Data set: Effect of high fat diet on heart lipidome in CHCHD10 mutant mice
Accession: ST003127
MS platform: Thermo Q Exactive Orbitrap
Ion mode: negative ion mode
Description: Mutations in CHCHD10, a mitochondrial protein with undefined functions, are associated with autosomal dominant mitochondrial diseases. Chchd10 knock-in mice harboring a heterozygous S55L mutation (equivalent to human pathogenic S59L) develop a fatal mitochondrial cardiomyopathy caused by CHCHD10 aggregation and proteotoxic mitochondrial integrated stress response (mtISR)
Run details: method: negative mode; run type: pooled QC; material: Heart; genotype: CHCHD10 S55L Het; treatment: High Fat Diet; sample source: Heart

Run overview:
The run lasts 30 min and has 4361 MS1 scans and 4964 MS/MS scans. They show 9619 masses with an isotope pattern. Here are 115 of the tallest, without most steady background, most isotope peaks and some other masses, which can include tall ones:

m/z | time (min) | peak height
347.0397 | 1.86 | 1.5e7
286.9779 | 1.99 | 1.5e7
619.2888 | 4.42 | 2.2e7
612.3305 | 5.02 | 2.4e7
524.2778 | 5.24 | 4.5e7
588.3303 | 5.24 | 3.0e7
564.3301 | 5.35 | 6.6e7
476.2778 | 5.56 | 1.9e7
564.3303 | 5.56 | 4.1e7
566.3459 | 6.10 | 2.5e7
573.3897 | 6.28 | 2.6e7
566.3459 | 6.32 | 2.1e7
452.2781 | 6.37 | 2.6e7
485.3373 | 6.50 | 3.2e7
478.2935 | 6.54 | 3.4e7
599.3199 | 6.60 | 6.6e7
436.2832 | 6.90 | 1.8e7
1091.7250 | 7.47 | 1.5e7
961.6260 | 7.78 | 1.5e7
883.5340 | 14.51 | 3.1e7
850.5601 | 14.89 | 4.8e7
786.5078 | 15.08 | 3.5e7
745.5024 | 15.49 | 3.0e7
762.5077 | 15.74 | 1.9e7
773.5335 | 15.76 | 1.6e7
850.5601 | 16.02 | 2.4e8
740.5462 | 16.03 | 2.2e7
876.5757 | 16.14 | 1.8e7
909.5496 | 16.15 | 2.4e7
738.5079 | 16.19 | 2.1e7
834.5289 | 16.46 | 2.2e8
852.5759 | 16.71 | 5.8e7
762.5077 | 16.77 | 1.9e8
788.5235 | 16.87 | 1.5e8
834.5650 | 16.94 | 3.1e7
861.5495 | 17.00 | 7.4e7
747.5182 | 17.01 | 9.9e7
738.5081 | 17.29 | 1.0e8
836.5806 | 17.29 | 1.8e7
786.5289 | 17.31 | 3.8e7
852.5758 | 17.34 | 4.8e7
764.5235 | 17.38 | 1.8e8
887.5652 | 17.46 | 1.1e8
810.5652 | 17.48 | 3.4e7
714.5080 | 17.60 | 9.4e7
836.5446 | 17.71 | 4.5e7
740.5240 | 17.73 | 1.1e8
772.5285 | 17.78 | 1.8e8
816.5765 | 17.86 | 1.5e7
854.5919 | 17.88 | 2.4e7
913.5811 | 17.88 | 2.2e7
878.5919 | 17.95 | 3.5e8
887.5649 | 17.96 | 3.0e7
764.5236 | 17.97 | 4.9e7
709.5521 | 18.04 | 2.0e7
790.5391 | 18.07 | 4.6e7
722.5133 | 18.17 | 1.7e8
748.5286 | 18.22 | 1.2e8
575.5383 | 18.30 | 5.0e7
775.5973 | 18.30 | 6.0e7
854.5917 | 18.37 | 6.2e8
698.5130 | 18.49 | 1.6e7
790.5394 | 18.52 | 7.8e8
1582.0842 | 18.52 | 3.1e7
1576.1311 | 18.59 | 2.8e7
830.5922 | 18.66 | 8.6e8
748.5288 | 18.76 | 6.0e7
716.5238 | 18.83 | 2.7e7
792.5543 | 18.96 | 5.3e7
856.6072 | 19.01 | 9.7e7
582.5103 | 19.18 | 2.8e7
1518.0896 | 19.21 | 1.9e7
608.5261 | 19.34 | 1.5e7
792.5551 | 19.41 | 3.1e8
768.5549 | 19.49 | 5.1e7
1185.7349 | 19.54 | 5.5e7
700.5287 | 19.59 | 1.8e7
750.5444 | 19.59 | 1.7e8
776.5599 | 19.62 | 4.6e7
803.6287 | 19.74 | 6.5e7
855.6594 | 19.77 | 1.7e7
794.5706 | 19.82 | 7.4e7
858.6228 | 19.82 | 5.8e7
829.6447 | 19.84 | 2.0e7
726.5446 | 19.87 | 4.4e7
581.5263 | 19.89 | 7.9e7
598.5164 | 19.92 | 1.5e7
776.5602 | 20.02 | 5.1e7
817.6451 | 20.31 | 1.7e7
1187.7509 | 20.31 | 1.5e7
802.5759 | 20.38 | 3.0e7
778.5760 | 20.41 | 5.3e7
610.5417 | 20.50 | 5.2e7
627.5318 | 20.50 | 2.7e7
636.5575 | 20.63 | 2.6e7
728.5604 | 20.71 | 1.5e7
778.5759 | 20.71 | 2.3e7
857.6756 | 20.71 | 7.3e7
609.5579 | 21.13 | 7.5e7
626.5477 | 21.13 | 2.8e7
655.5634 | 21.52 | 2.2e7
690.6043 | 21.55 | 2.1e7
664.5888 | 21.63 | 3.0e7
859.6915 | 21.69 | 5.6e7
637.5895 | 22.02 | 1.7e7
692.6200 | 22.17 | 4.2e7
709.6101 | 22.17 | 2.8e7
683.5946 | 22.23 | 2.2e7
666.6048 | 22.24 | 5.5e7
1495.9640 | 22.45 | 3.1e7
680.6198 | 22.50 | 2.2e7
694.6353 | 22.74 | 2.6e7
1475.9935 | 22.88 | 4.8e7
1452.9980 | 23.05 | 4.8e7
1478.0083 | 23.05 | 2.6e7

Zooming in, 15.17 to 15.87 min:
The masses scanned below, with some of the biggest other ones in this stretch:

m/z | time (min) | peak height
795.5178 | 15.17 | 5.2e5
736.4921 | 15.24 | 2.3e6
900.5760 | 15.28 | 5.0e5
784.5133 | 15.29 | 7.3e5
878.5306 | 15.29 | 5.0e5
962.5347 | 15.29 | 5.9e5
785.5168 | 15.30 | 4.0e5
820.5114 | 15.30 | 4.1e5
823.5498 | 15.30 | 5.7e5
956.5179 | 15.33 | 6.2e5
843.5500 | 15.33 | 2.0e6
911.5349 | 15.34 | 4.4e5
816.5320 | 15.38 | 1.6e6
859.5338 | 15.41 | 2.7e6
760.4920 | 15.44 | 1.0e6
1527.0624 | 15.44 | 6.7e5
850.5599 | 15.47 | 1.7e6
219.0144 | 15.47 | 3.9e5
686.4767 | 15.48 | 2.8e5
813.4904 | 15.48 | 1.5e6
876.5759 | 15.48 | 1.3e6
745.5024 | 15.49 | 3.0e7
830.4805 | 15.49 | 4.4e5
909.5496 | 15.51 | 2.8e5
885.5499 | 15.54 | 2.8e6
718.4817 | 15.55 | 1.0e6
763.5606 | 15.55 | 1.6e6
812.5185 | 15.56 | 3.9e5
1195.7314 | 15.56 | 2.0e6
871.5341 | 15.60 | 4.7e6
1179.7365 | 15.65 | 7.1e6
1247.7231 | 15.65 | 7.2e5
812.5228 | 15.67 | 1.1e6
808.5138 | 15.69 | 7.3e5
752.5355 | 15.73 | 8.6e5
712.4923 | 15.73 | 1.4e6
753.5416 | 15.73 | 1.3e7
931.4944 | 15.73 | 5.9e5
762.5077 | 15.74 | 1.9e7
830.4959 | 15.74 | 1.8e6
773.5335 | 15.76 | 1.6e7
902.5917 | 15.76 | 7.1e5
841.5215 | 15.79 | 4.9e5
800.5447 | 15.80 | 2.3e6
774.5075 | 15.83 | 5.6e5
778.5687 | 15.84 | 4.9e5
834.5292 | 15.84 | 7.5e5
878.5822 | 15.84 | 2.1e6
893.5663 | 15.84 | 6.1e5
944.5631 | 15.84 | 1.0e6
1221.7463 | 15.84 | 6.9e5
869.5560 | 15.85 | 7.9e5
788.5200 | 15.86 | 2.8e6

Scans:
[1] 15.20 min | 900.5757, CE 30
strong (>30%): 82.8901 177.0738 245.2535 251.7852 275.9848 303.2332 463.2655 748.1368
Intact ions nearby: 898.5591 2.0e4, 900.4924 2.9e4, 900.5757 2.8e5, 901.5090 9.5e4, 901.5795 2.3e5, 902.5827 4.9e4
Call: Likely the lipid PC 42:9 (C50H82NO8P, [M+HCOO]-). Much of the strong signal is not assigned to this ion.

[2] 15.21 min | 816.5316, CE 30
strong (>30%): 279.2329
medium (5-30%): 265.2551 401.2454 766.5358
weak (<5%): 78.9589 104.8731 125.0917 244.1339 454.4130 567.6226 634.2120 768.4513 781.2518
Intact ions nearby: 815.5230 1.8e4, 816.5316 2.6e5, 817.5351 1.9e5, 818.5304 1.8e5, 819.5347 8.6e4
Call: A weak lead: PC 36:4, C44H80NO8P, [M+Cl]-.
Peak formulas, by exact mass: 279.2329: C18H31O2-

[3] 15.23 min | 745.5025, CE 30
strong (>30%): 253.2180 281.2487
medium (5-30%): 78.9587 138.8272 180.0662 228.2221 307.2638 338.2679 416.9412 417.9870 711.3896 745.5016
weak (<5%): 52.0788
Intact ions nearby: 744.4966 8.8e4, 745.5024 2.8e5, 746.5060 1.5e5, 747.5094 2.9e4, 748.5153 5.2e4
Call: C40H74O10P-; most likely C40H75O10P as [M-H]-. No structure assigned. Class: Glycerophospholipids.
Peak formulas, by exact mass: 78.9587: O3P-; 253.2180: C16H29O2-; 281.2487: C18H33O2-; 307.2638: C20H35O2-; 745.5016: C40H74O10P- precursor

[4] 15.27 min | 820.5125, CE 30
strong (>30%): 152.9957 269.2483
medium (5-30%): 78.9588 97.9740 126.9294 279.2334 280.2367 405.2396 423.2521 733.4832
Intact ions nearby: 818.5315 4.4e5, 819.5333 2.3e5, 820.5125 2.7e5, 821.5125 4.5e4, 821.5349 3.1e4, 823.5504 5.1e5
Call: Level 3: C45H76NO10P | [M-H]- | PS 39:6 or isomer. Only the total of carbons and double bonds is known. (phosphatidylserine).
Peak formulas, by exact mass: 78.9588: O3P-; 152.9957: C3H6O5P-; 269.2483: C17H33O2-; 733.4832: C42H70O8P- (C3H5NO2 lost)

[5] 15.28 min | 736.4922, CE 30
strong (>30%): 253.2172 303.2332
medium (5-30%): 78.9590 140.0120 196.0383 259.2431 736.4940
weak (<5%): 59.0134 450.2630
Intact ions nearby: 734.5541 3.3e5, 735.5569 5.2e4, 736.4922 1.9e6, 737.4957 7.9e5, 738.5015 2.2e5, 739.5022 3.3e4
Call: [M-H]- of PE 16:1_20:4, C41H72NO8P (rule-based lipid annotation).
Peak formulas, by exact mass: 78.9590: O3P-; 140.0120: C2H7NO4P-; 196.0383: C5H11NO5P-; 253.2172: C16H29O2-; 259.2431: C19H31-; 303.2332: C20H31O2-; 736.4940: C41H71NO8P- precursor

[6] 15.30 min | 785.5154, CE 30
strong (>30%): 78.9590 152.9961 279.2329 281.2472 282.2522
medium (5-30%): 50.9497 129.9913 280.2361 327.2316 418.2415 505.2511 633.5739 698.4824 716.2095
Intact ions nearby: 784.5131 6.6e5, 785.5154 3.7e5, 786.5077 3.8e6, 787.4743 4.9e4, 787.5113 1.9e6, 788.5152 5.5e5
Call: Ion formula probably C42H75NO10P-. The selected precursor is its M+1 isotope peak.

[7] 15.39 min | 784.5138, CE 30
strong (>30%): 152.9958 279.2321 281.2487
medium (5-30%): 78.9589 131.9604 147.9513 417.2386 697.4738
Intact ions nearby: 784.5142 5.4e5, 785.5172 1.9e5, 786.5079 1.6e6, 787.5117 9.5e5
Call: C42H75NO10P-; most likely C42H76NO10P as [M-H]-. No structure assigned. Class: Glycerophospholipids.
Peak formulas, by exact mass: 78.9589: O3P-; 152.9958: C3H6O5P-; 279.2321: C18H31O2-; 281.2487: C18H33O2-

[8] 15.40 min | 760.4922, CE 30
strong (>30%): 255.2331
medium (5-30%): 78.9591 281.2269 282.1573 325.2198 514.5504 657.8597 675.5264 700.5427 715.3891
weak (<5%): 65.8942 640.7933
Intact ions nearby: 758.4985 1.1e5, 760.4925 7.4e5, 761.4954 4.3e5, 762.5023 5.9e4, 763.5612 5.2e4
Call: C43H71NO8P-; most likely C43H72NO8P as [M-H]-. No structure assigned.
Peak formulas, by exact mass: 78.9591: O3P-; 255.2331: C16H31O2-; 281.2269: C21H29-

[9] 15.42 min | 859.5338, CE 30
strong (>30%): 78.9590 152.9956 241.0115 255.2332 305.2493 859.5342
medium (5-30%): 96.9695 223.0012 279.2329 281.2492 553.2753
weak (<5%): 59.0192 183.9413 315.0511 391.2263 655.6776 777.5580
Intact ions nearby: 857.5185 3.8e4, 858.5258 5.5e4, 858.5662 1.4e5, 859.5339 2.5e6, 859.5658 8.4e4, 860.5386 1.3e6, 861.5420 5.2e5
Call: Fragments are those of a phosphatidylinositol. Mass fits PI 36:3, C45H81O13P, as [M-H]-. Only the total of carbons and double bonds is known.
Peak formulas, by exact mass: 78.9590: O3P-; 96.9695: H2O4P-; 152.9956: C3H6O5P-; 223.0012: C6H8O7P-; 241.0115: C6H10O8P-; 255.2332: C16H31O2-; 279.2329: C18H31O2-; 281.2492: C18H33O2-; 305.2493: C20H33O2-; 315.0511: C16H11O7-; 391.2263: C19H36O6P-; 859.5342: C45H80O13P- precursor

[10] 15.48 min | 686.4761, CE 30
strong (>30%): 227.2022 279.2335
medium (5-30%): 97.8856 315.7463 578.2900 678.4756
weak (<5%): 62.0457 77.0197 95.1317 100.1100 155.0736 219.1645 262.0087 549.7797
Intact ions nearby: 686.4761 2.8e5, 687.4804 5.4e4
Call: Likely the lipid PE 32:2 (C37H70NO8P, [M-H]-).
Peak formulas, by exact mass: 227.2022: C14H27O2-; 279.2335: C18H31O2-

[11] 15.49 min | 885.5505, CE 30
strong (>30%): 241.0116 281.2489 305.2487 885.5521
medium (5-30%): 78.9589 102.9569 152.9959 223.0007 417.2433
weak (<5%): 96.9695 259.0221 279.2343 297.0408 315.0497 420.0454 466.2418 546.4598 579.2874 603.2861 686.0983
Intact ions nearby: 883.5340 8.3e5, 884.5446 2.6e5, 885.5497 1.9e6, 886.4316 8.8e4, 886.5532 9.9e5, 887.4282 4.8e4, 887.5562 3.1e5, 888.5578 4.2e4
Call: [M-H]- of PI 18:1_20:3, C47H83O13P (rule-based lipid annotation). Chain lengths come from the fragments; sn-positions and double-bond positions are open.
Peak formulas, by exact mass: 78.9589: O3P-; 96.9695: H2O4P-; 152.9959: C3H6O5P-; 223.0007: C6H8O7P-; 241.0116: C6H10O8P-; 281.2489: C18H33O2-; 305.2487: C20H33O2-; 417.2433: C28H33O3-; 885.5521: C47H82O13P- precursor

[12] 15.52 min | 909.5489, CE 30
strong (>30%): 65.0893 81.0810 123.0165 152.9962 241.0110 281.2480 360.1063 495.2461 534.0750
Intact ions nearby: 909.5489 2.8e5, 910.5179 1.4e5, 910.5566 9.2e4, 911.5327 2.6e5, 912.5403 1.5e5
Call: Ion formula probably C49H82O13P-.
Peak formulas, by exact mass: 152.9962: C3H6O5P-; 241.0110: C6H10O8P-; 281.2480: C18H33O2-

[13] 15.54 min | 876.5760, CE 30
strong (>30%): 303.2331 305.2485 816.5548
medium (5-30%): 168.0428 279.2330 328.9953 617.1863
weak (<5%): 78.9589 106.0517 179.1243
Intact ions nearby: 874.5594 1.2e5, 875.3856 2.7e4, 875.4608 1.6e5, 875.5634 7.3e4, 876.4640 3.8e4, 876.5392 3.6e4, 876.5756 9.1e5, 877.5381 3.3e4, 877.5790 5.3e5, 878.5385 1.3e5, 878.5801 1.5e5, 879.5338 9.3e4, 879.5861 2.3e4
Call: [M+HCOO]- of PC 20:3_20:4, C48H82NO8P (rule-based lipid annotation). Chain lengths come from the fragments; sn-positions and double-bond positions are open.
Peak formulas, by exact mass: 78.9589: O3P-; 106.0517: C3H8NO3-; 168.0428: C4H11NO4P-; 279.2330: C18H31O2-; 303.2331: C20H31O2-; 305.2485: C20H33O2-; 816.5548: C47H79NO8P- (C2H4O2 lost)

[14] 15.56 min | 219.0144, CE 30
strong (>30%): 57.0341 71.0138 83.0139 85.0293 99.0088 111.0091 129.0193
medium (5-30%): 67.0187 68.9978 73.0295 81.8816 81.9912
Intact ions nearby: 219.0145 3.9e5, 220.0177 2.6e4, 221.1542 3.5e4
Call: Ion formula C7H7O8-; adduct and structure open.
Peak formulas, by exact mass: 57.0341: C3H5O-; 67.0187: C4H3O-; 68.9978: C3HO2-; 71.0138: C3H3O2-; 73.0295: C3H5O2-; 83.0139: C4H3O2-; 85.0293: C4H5O2-; 99.0088: C4H3O3-; 111.0091: C5H3O3-; 129.0193: C5H5O4- (C2H2O4 lost)

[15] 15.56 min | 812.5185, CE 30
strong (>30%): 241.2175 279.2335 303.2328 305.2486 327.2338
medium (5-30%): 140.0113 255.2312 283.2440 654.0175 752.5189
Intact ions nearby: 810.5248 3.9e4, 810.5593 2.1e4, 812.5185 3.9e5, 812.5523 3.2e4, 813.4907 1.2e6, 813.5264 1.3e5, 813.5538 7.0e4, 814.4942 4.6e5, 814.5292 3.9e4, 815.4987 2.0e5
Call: A weak lead: PE O-40:7;O, C45H78NO8P, [M+Na-2H]-. Another ion of the same compound would help confirm this.
Peak formulas, by exact mass: 241.2175: C15H29O2-; 279.2335: C18H31O2-; 283.2440: C21H31-; 303.2328: C20H31O2-; 305.2486: C20H33O2-; 327.2338: C22H31O2-

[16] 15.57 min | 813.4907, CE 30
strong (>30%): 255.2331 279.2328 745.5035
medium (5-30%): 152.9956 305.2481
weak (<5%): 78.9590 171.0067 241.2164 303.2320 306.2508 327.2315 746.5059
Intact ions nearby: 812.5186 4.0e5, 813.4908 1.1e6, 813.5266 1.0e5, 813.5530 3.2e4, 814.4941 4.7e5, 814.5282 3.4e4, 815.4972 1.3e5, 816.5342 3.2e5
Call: This mass peaks at the same time as that of scan 3, and the two masses fit one molecule, C40H75O10P, as [M-H]- there and [M-H+HCOONa]- here. So this ion is probably C41H75NaO12P-.
Peak formulas, by exact mass: 255.2331: C16H31O2-; 279.2328: C18H31O2-; 305.2481: C20H33O2-; 745.5035: C40H74O10P- (CHNaO2 lost)

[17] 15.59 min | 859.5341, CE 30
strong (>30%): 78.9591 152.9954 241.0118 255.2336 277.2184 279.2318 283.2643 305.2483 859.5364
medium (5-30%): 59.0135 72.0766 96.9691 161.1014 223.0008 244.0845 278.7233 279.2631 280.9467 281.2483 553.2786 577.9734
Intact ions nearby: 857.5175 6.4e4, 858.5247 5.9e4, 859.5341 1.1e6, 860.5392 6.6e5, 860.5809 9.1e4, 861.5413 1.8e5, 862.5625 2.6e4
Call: Lipid: PI 36:3 (C45H81O13P, [M-H]-).
Peak formulas, by exact mass: 59.0135: C2H3O2-; 78.9591: O3P-; 96.9691: H2O4P-; 152.9954: C3H6O5P-; 223.0008: C6H8O7P-; 241.0118: C6H10O8P-; 255.2336: C16H31O2-; 281.2483: C18H33O2-; 283.2643: C18H35O2-; 305.2483: C20H33O2-; 553.2786: C25H46O11P-; 859.5364: C45H80O13P- precursor

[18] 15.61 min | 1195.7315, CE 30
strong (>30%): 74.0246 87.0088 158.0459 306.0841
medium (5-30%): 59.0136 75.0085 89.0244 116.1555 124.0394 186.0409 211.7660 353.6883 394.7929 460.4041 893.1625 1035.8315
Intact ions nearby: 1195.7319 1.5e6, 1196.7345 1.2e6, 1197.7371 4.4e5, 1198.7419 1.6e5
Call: Ion formula probably C59H107N2O22-.
Peak formulas, by exact mass: 59.0136: C2H3O2-; 74.0246: C2H4NO2-; 75.0085: C2H3O3-; 87.0088: C3H3O3-; 89.0244: C3H5O3-; 124.0394: C6H6NO2-; 158.0459: C6H8NO4-; 186.0409: C7H8NO5-; 460.4041: C29H52N2O2-•
Structure candidates for C59H108N2O22 [M-H]-, most likely first: 0.18 N-glycolylneuraminyllactosylceramide, CCCCCCCCCCCCCC=CC(O)C(COC1OC(CO)C(OC2OC(CO)C(O)C(OC3(C(=O)O)CC(O)C(NC(=O)CO)C(C(O)C(O)CO)O3)C2O)C(O)C1O)NC(=O)CCCCCCCCCCCCCCCCC; 0.10 GM3 t18:0/18:1, CCCCCCC=CCCCCCCCCCC(=O)NC(COC1OC(CO)C(OC2OC(CO)C(O)C(OC3(C(=O)O)CC(O)C(NC(C)=O)C(C(O)C(O)CO)O3)C2O)C(O)C1O)C(O)C(O)CCCCCCCCCCCCCC; 0.04 CCCCCCCCCCCCCCCCC(=O)NC(COC1OC(CO)C(OC2OC(CO)C(O)C(OC3(C(=O)O)CC(O)C(NC(=O)CO)C(C(O)C(CO)OC)O3)C2O)C(O)C1O)C(O)C=CCCCCCCCCCCC(C)C; 0.68 something else

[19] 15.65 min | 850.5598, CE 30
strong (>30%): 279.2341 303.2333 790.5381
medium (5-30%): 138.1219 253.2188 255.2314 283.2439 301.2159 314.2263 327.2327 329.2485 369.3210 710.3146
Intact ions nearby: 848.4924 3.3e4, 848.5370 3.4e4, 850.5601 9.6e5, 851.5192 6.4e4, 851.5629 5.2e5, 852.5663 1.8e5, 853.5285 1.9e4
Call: phosphatidylcholine; PC 18:2_20:4; C46H80NO8P; [M+HCOO]-.
Peak formulas, by exact mass: 283.2439: C21H31-; 303.2333: C20H31O2-; 327.2327: C22H31O2-; 329.2485: C22H33O2-; 790.5381: C45H77NO8P- (C2H4O2 lost)

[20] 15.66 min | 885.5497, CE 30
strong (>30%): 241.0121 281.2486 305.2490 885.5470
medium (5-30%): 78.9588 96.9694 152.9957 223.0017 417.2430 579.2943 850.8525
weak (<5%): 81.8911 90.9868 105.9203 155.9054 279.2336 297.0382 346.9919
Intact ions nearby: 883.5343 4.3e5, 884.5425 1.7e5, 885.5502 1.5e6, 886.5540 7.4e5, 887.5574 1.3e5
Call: [M-H]- of PI 18:1_20:3, C47H83O13P (rule-based lipid annotation). Chain lengths come from the fragments; sn-positions and double-bond positions are open.
Peak formulas, by exact mass: 78.9588: O3P-; 96.9694: H2O4P-; 152.9957: C3H6O5P-; 223.0017: C6H8O7P-; 241.0121: C6H10O8P-; 279.2336: C18H31O2-; 281.2486: C18H33O2-; 297.0382: C9H14O9P-; 305.2490: C20H33O2-; 417.2430: C28H33O3-; 579.2943: C27H48O11P-; 885.5470: C47H82O13P- precursor

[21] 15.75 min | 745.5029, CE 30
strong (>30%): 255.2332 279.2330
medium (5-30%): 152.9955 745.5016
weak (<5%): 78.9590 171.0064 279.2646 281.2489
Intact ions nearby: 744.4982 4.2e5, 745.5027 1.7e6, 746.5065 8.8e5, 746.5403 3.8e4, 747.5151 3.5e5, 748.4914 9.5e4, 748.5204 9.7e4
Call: PG 16:0_18:2, C40H75O10P, [M-H]-; phosphatidylglycerol (or its isomer BMP) by its class-specific fragments. Chain lengths come from the fragments; sn-positions and double-bond positions are open.
Peak formulas, by exact mass: 152.9955: C3H6O5P-; 255.2332: C16H31O2-; 279.2330: C18H31O2-; 745.5016: C40H74O10P- precursor

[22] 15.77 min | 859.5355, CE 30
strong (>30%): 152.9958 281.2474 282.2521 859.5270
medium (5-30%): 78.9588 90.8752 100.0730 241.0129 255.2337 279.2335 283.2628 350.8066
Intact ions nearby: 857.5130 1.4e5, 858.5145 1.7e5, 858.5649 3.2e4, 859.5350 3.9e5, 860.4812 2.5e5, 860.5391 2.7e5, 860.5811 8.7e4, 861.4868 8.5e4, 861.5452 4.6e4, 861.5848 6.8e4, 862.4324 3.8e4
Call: The fragments point to phosphatidylinositol: PI 18:1_18:2, C45H81O13P, [M-H]-. Chain lengths come from the fragments; sn-positions and double-bond positions are open.
Peak formulas, by exact mass: 78.9588: O3P-; 152.9958: C3H6O5P-; 255.2337: C16H31O2-; 279.2335: C18H31O2-; 859.5270: C45H80O13P- precursor

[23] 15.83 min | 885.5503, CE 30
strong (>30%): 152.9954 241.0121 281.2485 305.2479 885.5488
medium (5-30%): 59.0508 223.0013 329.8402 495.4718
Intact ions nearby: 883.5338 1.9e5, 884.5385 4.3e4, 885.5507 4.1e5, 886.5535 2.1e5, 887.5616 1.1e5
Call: Level 3: PI 18:1_20:3 | C47H83O13P | [M-H]-.
Peak formulas, by exact mass: 59.0508: C3H7O-; 152.9954: C3H6O5P-; 223.0013: C6H8O7P-; 241.0121: C6H10O8P-; 281.2485: C18H33O2-; 305.2479: C20H33O2-; 885.5488: C47H82O13P- precursor

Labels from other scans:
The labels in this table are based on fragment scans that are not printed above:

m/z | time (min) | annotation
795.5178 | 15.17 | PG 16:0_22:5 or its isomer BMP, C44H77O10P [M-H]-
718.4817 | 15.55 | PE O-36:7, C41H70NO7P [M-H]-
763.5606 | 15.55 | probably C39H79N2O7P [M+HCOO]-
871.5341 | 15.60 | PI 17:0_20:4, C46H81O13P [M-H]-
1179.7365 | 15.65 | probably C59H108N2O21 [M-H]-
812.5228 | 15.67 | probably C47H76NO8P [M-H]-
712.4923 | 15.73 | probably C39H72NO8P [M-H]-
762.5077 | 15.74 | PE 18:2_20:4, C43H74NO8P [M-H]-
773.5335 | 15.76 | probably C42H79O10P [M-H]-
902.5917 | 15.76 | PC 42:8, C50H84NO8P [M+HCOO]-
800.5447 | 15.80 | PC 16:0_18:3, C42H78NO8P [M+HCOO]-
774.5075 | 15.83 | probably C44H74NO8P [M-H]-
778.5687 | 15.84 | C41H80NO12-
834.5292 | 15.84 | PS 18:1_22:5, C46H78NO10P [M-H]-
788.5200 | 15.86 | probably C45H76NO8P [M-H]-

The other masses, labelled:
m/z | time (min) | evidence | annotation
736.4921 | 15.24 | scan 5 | PE 16:1_20:4, C41H72NO8P [M-H]-
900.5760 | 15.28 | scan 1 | likely PC 42:9, C50H82NO8P [M+HCOO]- (the spectrum may be mixed)
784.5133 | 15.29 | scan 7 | probably C42H76NO10P [M-H]-
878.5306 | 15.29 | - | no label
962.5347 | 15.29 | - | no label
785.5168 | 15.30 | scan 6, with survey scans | probably an isotope peak of 784.5133
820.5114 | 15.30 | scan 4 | tentatively PS 39:6 or an isomer, C45H76NO10P [M-H]-
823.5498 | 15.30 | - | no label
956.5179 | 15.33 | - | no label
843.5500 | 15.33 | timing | probably [M+NO3]- of the molecule that gives 816.5320 (tentatively PC 36:4)
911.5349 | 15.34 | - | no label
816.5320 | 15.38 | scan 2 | tentatively PC 36:4, C44H80NO8P [M+Cl]-
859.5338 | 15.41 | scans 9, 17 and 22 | PI 36:3, C45H81O13P [M-H]-
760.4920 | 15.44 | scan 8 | probably C43H72NO8P [M-H]-
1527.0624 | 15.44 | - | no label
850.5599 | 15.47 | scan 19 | PC 18:2_20:4, C46H80NO8P [M+HCOO]-
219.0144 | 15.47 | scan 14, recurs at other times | C7H7O8- (perhaps background, or a peak's tail)
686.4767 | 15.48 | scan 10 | likely PE 32:2, C37H70NO8P [M-H]-
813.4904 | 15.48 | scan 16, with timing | probably [M-H+HCOONa]- of the molecule that gives 745.5024 (PG 16:0_18:2 or its isomer BMP)
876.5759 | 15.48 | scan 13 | PC 20:3_20:4, C48H82NO8P [M+HCOO]-
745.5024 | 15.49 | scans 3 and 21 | PG 16:0_18:2 or its isomer BMP, C40H75O10P [M-H]-
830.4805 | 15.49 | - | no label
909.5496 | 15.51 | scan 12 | tentatively C49H82O13P-
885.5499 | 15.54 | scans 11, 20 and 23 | PI 18:1_20:3, C47H83O13P [M-H]-
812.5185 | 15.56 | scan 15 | tentatively PE O-40:7;O, C45H78NO8P [M+Na-2H]-
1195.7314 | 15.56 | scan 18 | tentatively C59H107N2O22-
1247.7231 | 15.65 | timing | probably [M-H+HCOONa]- of the molecule that gives 1179.7365 (C59H108N2O21)
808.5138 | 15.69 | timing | probably [M+HCOO]- of the molecule that gives 762.5077 (PE 18:2_20:4)
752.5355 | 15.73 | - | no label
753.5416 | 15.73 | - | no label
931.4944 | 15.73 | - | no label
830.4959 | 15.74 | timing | probably [M-H+HCOONa]- of the molecule that gives 762.5077 (PE 18:2_20:4)
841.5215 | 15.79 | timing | probably [M-H+HCOONa]- of the molecule that gives 773.5335 (C42H79O10P)
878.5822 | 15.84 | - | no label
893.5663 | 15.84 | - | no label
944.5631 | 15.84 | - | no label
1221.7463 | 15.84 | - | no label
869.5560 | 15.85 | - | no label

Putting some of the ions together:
- At 15.38 min, 2 masses probably come from one molecule, tentatively PC 36:4 (C44H80NO8P): 816.5320 [M+Cl]- and 843.5500 [M+NO3]-.
- At 15.49 min, 2 masses probably come from one molecule, PG 16:0_18:2 or its isomer BMP (C40H75O10P): 745.5024 [M-H]- and 813.4904 [M-H+HCOONa]-.
- At 15.65 min, 2 masses probably come from one molecule, C59H108N2O21: 1179.7365 [M-H]- and 1247.7231 [M-H+HCOONa]-.
- At 15.74 min, 3 masses probably come from one molecule, PE 18:2_20:4 (C43H74NO8P): 762.5077 [M-H]-, 808.5138 [M+HCOO]- and 830.4959 [M-H+HCOONa]-.
- At 15.76 min, 2 masses probably come from one molecule, C42H79O10P: 773.5335 [M-H]- and 841.5215 [M-H+HCOONa]-.